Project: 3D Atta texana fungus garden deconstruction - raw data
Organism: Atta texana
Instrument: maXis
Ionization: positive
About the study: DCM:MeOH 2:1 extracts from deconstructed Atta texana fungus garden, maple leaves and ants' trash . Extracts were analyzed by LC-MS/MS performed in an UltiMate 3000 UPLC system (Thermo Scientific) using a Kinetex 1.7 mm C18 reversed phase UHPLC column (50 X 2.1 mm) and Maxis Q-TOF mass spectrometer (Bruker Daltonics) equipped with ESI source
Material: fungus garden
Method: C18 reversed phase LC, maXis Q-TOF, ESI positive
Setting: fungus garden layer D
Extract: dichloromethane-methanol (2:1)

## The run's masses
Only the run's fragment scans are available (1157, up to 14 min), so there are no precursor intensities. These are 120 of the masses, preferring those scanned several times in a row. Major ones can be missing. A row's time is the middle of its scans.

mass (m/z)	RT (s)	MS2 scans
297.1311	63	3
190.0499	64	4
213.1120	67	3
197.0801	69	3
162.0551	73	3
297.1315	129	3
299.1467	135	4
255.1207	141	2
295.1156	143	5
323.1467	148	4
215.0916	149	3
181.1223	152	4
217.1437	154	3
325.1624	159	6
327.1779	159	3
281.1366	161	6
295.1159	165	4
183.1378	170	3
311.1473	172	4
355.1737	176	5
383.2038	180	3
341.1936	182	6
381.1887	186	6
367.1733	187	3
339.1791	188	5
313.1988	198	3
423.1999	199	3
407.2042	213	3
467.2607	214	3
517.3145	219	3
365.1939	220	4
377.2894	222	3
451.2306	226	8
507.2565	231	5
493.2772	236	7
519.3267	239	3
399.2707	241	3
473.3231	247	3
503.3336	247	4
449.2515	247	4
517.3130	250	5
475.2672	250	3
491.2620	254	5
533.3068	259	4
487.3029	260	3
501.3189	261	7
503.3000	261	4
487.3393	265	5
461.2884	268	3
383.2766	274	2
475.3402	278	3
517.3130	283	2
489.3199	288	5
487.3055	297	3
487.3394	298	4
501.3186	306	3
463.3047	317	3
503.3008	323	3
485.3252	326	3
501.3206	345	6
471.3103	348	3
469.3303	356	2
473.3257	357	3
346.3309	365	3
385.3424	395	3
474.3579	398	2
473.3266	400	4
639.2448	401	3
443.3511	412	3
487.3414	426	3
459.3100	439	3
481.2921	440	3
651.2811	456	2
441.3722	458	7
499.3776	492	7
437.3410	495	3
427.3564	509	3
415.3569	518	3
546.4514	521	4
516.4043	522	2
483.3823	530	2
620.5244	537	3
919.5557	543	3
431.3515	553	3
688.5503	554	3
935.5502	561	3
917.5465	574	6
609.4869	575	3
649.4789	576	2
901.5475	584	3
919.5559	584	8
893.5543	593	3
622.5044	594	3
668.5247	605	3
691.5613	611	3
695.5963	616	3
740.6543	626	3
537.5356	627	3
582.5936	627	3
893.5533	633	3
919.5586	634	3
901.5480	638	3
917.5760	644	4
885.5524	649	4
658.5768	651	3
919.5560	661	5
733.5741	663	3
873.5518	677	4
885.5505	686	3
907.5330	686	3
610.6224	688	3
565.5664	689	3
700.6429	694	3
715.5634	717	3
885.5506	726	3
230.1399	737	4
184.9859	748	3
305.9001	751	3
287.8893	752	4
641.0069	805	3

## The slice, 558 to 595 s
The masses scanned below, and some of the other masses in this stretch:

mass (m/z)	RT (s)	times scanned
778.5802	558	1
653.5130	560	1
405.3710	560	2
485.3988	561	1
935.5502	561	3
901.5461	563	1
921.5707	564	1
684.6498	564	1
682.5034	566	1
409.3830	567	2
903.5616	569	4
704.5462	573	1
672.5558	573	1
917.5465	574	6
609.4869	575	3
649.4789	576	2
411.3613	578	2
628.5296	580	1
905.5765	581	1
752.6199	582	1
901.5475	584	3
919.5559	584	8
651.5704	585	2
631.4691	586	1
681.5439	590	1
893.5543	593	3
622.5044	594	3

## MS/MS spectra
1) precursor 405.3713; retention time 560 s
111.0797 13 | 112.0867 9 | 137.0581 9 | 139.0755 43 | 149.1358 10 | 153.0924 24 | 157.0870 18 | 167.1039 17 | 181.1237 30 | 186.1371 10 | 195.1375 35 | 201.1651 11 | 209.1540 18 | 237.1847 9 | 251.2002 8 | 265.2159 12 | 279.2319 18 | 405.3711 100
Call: Ion formula probably C27H49O2+. This scan alone may not settle the call.

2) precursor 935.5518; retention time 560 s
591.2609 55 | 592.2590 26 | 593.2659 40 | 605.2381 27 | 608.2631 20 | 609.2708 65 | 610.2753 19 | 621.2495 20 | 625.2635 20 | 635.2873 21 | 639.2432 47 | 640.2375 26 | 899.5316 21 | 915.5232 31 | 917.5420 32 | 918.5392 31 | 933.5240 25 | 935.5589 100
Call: Precursor loses H2O to 917.5420, 2 H2O to 899.5316.

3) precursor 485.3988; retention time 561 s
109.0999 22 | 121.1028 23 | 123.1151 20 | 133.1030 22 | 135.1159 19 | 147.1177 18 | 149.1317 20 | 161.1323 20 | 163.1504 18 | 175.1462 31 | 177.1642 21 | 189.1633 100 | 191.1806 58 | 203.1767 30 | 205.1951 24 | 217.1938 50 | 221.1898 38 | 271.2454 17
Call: Ion C32H53O3+, likely [M+H]+ of C32H52O3; structure open.

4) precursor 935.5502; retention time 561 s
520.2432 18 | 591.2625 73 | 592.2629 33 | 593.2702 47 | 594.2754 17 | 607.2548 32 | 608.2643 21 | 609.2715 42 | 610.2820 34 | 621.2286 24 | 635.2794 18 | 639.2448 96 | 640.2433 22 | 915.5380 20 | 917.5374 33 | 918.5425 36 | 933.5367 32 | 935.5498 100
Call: Precursor loses H2O to 917.5374.

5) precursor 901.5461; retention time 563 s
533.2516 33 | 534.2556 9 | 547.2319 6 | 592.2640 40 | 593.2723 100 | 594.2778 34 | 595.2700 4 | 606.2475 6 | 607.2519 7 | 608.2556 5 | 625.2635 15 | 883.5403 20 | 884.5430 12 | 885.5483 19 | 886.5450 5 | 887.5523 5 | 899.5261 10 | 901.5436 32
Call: Ion C55H73N4O7+, likely [M+H]+ of C55H72N4O7; structure open. (p = 0.72). Likely class: Tetrapyrroles and derivatives.
Peaks:
- m/z 901.5436 precursor
- m/z 884.5430 C55H72N4O6+•
- m/z 883.5403 C55H71N4O6+ (H2O lost)
- m/z 625.2635 C35H37N4O7+
- m/z 607.2519 C35H35N4O6+
- m/z 606.2475 C37H36NO7+
- m/z 595.2700 C37H39O7+
- m/z 593.2723 C35H37N4O5+
- m/z 547.2319 C33H31N4O4+

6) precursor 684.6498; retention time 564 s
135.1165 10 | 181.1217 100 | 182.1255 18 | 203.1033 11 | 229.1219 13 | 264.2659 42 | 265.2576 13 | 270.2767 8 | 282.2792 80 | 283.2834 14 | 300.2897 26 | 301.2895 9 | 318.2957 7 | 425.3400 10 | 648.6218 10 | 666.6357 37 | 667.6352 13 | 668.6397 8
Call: Ion C42H86NO5+, likely [M+H]+ of C42H85NO5; structure open. (p = 0.93). Likely class: Sphingolipids.
Peaks:
- m/z 666.6357 C42H84NO4+ (H2O lost)
- m/z 301.2895 C22H37+
- m/z 300.2897 C18H38NO2+
- m/z 282.2792 C18H36NO+
- m/z 181.1217 C11H17O2+

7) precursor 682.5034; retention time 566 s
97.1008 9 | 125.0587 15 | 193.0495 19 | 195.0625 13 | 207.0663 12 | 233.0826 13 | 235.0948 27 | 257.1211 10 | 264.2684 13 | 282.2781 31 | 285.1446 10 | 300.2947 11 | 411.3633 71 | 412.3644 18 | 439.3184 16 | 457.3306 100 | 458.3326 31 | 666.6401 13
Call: By mass alone: 97.1008 C7H13+.

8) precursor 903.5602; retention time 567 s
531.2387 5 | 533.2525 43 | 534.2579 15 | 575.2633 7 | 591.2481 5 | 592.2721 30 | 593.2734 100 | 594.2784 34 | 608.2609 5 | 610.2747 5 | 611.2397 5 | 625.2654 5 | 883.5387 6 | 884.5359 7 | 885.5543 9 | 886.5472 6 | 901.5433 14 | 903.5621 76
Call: Ion formula probably C55H75N4O7+. (p = 0.63).
Peaks:
- m/z 903.5621 precursor
- m/z 885.5543 C55H73N4O6+ (H2O lost)
- m/z 625.2654 C35H37N4O7+
- m/z 608.2609 C37H38NO7+
- m/z 593.2734 C35H37N4O5+
- m/z 591.2481 C36H35N2O6+
- m/z 575.2633 C35H35N4O4+

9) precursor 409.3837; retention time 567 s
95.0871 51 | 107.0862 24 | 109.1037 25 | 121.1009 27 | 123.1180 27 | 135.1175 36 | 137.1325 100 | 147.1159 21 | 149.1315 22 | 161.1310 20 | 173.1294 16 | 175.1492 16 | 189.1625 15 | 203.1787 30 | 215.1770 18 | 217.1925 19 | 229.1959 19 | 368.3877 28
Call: Ion formula C30H49+; adduct and structure open. This scan alone may not settle the call. (p = 0.91).
Peaks:
- m/z 229.1959 C17H25+
- m/z 203.1787 C15H23+
- m/z 149.1315 C11H17+
- m/z 137.1325 C10H17+
- m/z 107.0862 C8H11+

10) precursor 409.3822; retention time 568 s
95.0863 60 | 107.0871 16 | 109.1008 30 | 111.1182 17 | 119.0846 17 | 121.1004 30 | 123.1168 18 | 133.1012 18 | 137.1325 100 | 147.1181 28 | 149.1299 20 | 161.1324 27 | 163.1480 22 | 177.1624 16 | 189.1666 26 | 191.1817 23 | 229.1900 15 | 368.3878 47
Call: Ion formula C30H49+; adduct and structure open. This scan alone may not settle the call. (p = 0.96).
Peaks:
- m/z 163.1480 C12H19+
- m/z 161.1324 C12H17+
- m/z 137.1325 C10H17+
- m/z 123.1168 C9H15+
- m/z 119.0846 C9H11+
- m/z 109.1008 C8H13+
- m/z 95.0863 C7H11+

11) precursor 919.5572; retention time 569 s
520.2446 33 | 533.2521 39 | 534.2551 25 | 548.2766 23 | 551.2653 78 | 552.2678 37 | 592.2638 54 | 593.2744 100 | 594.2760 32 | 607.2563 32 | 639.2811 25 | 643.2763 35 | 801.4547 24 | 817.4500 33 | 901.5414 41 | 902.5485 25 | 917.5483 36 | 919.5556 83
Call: Ion C55H75N4O8+, likely [M+H]+ of C55H74N4O8; structure open. This scan alone may not settle the call. (p = 0.72).
Peaks:
- m/z 817.4500 C49H61N4O7+
- m/z 801.4547 C49H61N4O6+
- m/z 643.2763 C35H39N4O8+
- m/z 639.2811 C36H39N4O7+
- m/z 607.2563 C35H35N4O6+
- m/z 593.2744 C35H37N4O5+
- m/z 592.2638 C32H38N3O8+
- m/z 520.2446 C29H34N3O6+

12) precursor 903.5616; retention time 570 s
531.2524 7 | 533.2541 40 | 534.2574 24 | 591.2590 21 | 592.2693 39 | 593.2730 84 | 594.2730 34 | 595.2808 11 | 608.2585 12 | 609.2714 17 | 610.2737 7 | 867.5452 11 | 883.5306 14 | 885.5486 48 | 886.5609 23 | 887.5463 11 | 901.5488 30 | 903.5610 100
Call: Ion formula probably C55H75N4O7+. (p = 0.63).
Peaks:
- m/z 903.5610 precursor
- m/z 887.5463 C55H73N3O7+•
- m/z 886.5609 C55H74N4O6+•
- m/z 885.5486 C55H73N4O6+ (H2O lost)
- m/z 867.5452 C55H71N4O5+ (2 H2O lost)
- m/z 609.2714 C35H37N4O6+
- m/z 595.2808 C36H39N2O6+
- m/z 594.2730 C36H38N2O6+•
- m/z 593.2730 C35H37N4O5+
- m/z 592.2693 C37H38NO6+
- m/z 591.2590 C35H35N4O5+
- m/z 534.2574 C30H36N3O6+
- m/z 531.2524 C36H35O4+

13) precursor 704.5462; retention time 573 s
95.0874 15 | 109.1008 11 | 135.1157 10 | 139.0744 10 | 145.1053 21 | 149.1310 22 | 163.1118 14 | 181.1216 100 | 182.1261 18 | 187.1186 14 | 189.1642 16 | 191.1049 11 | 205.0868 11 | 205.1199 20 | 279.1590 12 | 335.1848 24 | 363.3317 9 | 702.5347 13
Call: By mass alone: 163.1118 C11H15O+, 109.1008 C8H13+.

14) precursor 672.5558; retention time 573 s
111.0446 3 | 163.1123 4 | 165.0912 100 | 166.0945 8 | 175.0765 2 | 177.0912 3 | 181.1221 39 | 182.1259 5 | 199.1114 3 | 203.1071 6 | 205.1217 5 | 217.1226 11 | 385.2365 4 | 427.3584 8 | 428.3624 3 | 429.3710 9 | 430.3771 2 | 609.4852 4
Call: Candidate ion formulas, none certain: C42H74NO5+ 0.88. The first would be C42H70O5 as [M+NH4]+. If C42H74NO5+: peaks explained: 429.3710 C29H49O2+, 427.3584 C29H47O2+, 217.1226 C14H17O2+, 205.1217 C13H17O2+, 203.1071 C13H15O2+, 181.1221 C11H17O2+, 165.0912 C10H13O2+, 163.1123 C11H15O+.

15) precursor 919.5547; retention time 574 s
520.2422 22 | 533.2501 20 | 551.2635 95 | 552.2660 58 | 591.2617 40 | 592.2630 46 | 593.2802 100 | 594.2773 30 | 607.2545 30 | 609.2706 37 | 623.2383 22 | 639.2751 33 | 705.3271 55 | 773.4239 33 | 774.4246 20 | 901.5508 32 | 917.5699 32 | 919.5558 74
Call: Ion C55H75N4O8+, likely [M+H]+ of C55H74N4O8; structure open. This scan alone may not settle the call. (p = 0.71).
Peaks:
- m/z 919.5558 precursor
- m/z 901.5508 C55H73N4O7+ (H2O lost)
- m/z 773.4239 C47H57N4O6+
- m/z 705.3271 C41H45N4O7+
- m/z 623.2383 C36H35N2O8+
- m/z 609.2706 C35H37N4O6+
- m/z 607.2545 C35H35N4O6+
- m/z 594.2773 C32H40N3O8+
- m/z 592.2630 C32H38N3O8+
- m/z 591.2617 C35H35N4O5+
- m/z 552.2660 C39H36O3+•
- m/z 533.2501 C32H37O7+
- m/z 520.2422 C29H34N3O6+

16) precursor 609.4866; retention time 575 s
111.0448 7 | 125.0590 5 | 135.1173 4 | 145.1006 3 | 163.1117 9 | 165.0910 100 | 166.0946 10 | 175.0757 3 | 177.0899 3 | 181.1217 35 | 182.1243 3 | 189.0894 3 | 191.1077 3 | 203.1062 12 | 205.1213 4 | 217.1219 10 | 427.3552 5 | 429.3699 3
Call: Ion formula probably C40H65O4+. (p = 0.81).
Peaks:
- m/z 427.3552 C29H47O2+
- m/z 217.1219 C14H17O2+
- m/z 203.1062 C13H15O2+
- m/z 181.1217 C11H17O2+
- m/z 165.0910 C10H13O2+
- m/z 163.1117 C11H15O+
- m/z 125.0590 C7H9O2+
- m/z 111.0448 C6H7O2+

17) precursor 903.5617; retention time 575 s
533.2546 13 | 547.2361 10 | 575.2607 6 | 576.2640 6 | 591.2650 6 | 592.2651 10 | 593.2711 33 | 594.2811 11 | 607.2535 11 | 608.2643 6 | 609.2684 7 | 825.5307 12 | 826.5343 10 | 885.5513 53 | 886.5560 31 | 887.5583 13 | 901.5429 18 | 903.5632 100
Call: Ion C55H75N4O7+, likely [M+H]+ of C55H74N4O7; structure open. (p = 0.79). Likely class: Tetrapyrroles and derivatives.
Peaks:
- m/z 903.5632 precursor
- m/z 886.5560 C55H74N4O6+•
- m/z 885.5513 C55H73N4O6+ (H2O lost)
- m/z 826.5343 C50H72N3O7+ (C5H3N lost)
- m/z 825.5307 C53H69N4O4+ (C2H6O3 lost)
- m/z 609.2684 C35H37N4O6+
- m/z 608.2643 C37H38NO7+
- m/z 607.2535 C35H35N4O6+
- m/z 594.2811 C35H38N4O5+•
- m/z 592.2651 C35H36N4O5+•
- m/z 576.2640 C36H36N2O5+•
- m/z 575.2607 C32H37N3O7+•
- m/z 547.2361 C33H31N4O4+

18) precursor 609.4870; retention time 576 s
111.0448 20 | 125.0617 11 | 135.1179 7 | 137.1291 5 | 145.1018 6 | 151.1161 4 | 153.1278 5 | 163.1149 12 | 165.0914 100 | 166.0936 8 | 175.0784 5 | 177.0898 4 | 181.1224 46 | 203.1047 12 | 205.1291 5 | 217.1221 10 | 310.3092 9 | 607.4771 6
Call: Ion formula probably C40H65O4+. This scan alone may not settle the call. (p = 0.80).
Peaks:
- m/z 217.1221 C14H17O2+
- m/z 181.1224 C11H17O2+
- m/z 165.0914 C10H13O2+
- m/z 153.1278 C10H17O+
- m/z 111.0448 C6H7O2+

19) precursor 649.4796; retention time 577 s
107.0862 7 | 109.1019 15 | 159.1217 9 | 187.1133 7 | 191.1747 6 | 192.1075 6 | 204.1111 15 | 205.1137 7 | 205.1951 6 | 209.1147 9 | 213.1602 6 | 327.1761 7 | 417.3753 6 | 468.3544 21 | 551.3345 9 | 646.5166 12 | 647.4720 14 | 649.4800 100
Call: By mass alone: 109.1019 C8H13+, 107.0862 C8H11+.

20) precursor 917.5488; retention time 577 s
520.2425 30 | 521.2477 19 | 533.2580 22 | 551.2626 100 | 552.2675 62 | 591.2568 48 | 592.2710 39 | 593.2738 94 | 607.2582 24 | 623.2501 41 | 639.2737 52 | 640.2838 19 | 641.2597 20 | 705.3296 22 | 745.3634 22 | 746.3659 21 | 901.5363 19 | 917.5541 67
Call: No confident match or formula.

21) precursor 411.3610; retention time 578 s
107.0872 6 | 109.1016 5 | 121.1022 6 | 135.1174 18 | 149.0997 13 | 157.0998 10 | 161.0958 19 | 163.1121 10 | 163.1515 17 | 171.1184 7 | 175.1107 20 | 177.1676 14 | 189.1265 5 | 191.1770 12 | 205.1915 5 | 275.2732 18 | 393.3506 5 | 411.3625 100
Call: Ion formula C29H47O+; adduct and structure open. This scan alone may not settle the call.

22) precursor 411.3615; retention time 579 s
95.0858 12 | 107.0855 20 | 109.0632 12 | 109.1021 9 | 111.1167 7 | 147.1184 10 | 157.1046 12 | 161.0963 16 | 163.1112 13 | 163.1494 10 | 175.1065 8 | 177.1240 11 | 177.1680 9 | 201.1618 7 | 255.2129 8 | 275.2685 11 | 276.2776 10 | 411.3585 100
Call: Candidate ion formulas, none certain: C29H47O+ 0.22. By mass alone: 111.1167 C8H15+, 107.0855 C8H11+, 95.0858 C7H11+.

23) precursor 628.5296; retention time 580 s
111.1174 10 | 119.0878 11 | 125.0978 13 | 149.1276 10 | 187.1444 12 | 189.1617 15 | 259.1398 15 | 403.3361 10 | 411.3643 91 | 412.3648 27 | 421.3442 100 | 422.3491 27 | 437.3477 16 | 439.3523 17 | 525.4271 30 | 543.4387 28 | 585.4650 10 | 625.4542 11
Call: Ion formula probably C40H70NO4+. Much of the strong signal is not assigned to this ion.

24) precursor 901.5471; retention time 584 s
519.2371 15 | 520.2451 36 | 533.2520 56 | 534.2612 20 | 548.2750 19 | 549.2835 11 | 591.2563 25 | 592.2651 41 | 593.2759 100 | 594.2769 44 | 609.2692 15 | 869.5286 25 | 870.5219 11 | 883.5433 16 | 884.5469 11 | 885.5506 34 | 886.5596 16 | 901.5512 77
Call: This mass peaks at the same time as that of scan 11, and the two masses fit one molecule, C55H74N4O8, as [M+H]+ there and [M+H-H2O]+ here. The ion is then C55H73N4O7+.
Peaks:
- m/z 901.5512 precursor
- m/z 884.5469 C55H72N4O6+•
- m/z 609.2692 C35H37N4O6+
- m/z 593.2759 C35H37N4O5+
- m/z 592.2651 C35H36N4O5+•
- m/z 548.2750 C31H38N3O6+

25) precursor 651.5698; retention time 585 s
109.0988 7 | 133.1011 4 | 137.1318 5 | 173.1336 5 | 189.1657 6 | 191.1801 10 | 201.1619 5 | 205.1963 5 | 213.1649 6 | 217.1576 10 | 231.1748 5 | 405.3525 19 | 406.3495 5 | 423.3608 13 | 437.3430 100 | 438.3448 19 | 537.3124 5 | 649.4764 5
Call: Candidate ion formulas, none certain: C44H75O3+ 0.60. The first would be C44H74O3 as [M+H]+. If C44H75O3+: peaks explained: 437.3430 C30H45O2+, 423.3608 C30H47O+, 405.3525 C30H45+, 231.1748 C16H23O+, 217.1576 C15H21O+, 191.1801 C14H23+, 137.1318 C10H17+.

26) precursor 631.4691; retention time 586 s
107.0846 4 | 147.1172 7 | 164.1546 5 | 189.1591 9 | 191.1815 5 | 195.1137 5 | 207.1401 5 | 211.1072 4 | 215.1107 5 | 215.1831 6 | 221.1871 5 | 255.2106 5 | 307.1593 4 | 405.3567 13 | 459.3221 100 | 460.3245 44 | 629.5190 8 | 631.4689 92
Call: Ion formula probably C40H64NaO4+. (p = 0.89).
Peaks:
- m/z 631.4689 precursor
- m/z 459.3221 C30H44NaO2+
- m/z 255.2106 C19H27+
- m/z 221.1871 C13H26NaO+
- m/z 107.0846 C8H11+

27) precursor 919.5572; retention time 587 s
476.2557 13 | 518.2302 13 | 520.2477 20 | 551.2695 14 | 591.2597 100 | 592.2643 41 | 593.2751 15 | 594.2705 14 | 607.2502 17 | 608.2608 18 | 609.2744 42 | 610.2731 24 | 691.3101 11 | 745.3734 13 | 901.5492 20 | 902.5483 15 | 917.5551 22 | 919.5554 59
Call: Ion formula probably C55H75N4O8+. (p = 0.57). Likely class: Tetrapyrroles and derivatives.
Peaks:
- m/z 919.5554 precursor
- m/z 901.5492 C55H73N4O7+ (H2O lost)
- m/z 745.3734 C47H53O8+
- m/z 691.3101 C40H43N4O7+
- m/z 609.2744 C37H39NO7+•
- m/z 608.2608 C37H38NO7+
- m/z 593.2751 C35H37N4O5+
- m/z 591.2597 C35H35N4O5+
- m/z 520.2477 C34H34NO4+

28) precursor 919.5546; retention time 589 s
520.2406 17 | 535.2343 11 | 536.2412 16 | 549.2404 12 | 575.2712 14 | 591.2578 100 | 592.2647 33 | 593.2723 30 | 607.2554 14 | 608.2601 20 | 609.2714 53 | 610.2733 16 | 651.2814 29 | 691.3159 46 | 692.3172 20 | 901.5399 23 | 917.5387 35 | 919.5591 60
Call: Ion formula probably C55H75N4O8+. (p = 0.55).
Peaks:
- m/z 919.5591 precursor
- m/z 691.3159 C42H45NO8+•
- m/z 651.2814 C37H39N4O7+
- m/z 609.2714 C35H37N4O6+
- m/z 608.2601 C35H36N4O6+•
- m/z 607.2554 C35H35N4O6+
- m/z 592.2647 C32H38N3O8+
- m/z 591.2578 C35H35N4O5+
- m/z 549.2404 C34H33N2O5+

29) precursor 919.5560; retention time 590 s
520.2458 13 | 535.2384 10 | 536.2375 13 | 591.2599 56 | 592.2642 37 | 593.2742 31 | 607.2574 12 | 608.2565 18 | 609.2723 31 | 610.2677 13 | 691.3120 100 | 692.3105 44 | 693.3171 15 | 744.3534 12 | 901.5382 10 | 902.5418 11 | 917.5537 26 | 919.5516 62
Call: Ion formula probably C55H75N4O8+. This scan alone may not settle the call. (p = 0.80).
Peaks:
- m/z 919.5516 precursor
- m/z 692.3105 C41H44N2O8+•
- m/z 691.3120 C40H43N4O7+
- m/z 610.2677 C36H38N2O7+•
- m/z 609.2723 C35H37N4O6+
- m/z 607.2574 C35H35N4O6+
- m/z 593.2742 C35H37N4O5+
- m/z 592.2642 C32H38N3O8+
- m/z 591.2599 C35H35N4O5+
- m/z 536.2375 C29H34N3O7+

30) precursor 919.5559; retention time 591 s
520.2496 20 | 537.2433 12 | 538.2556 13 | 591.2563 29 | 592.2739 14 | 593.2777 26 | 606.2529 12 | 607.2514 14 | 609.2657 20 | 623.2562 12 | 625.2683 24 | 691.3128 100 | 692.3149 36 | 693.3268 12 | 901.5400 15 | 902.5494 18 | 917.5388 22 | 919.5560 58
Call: Ion formula probably C55H75N4O8+. This scan alone may not settle the call. (p = 0.80).
Peaks:
- m/z 919.5560 precursor
- m/z 693.3268 C40H45N4O7+
- m/z 691.3128 C40H43N4O7+
- m/z 625.2683 C35H37N4O7+
- m/z 607.2514 C35H35N4O6+
- m/z 593.2777 C35H37N4O5+
- m/z 591.2563 C32H37N3O8+•
- m/z 520.2496 C34H34NO4+

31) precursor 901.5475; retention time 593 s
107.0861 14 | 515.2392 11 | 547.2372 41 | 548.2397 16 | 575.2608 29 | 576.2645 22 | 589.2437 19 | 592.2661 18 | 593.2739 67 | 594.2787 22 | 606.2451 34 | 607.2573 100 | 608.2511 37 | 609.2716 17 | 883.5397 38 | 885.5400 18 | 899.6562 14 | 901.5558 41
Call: This mass peaks at the same time as that of scan 11, and the two masses fit one molecule, C55H74N4O8, as [M+H]+ there and [M+H-H2O]+ here. The ion is then C55H73N4O7+.
Peaks:
- m/z 901.5558 precursor
- m/z 883.5397 C55H71N4O6+ (H2O lost)
- m/z 609.2716 C35H37N4O6+
- m/z 608.2511 C36H36N2O7+•
- m/z 607.2573 C35H35N4O6+
- m/z 606.2451 C37H36NO7+
- m/z 593.2739 C35H37N4O5+
- m/z 592.2661 C37H38NO6+
- m/z 589.2437 C35H33N4O5+
- m/z 575.2608 C32H37N3O7+•
- m/z 547.2372 C35H33NO5+•
- m/z 515.2392 C30H33N3O5+•
- m/z 107.0861 C8H11+

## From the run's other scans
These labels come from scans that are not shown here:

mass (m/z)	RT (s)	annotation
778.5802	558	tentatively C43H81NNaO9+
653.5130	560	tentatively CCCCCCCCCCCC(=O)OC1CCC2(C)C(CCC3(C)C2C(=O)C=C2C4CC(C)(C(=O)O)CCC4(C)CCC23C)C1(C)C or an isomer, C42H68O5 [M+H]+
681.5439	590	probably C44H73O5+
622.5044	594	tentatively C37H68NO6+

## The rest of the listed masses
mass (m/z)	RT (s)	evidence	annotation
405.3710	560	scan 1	tentatively C27H49O2+
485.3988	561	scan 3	probably C32H52O3 [M+H]+
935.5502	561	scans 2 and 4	unknown
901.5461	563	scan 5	probably C55H72N4O7 [M+H]+
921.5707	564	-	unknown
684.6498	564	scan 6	probably C42H85NO5 [M+H]+
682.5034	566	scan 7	unknown
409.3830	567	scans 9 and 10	probably C30H49+
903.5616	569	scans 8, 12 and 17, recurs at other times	probably C55H74N4O7 [M+H]+ (perhaps background, or a peak's tail)
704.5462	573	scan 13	unknown
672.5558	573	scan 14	unknown
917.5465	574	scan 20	unknown
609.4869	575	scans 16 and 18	tentatively C40H65O4+
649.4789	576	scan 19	unknown
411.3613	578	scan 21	probably C29H47O+
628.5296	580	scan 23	tentatively C40H70NO4+ (the spectrum may be mixed)
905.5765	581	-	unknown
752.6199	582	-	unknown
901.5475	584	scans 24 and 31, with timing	probably [M+H-H2O]+ of the molecule that gives 919.5559 (C55H74N4O8)
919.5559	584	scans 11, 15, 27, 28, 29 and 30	probably C55H74N4O8 [M+H]+
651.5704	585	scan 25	unknown
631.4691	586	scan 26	tentatively C40H64NaO4+
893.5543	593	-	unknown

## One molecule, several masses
- At 584 s, 2 masses probably come from one molecule, C55H74N4O8: 919.5559 [M+H]+ and 901.5475 [M+H-H2O]+.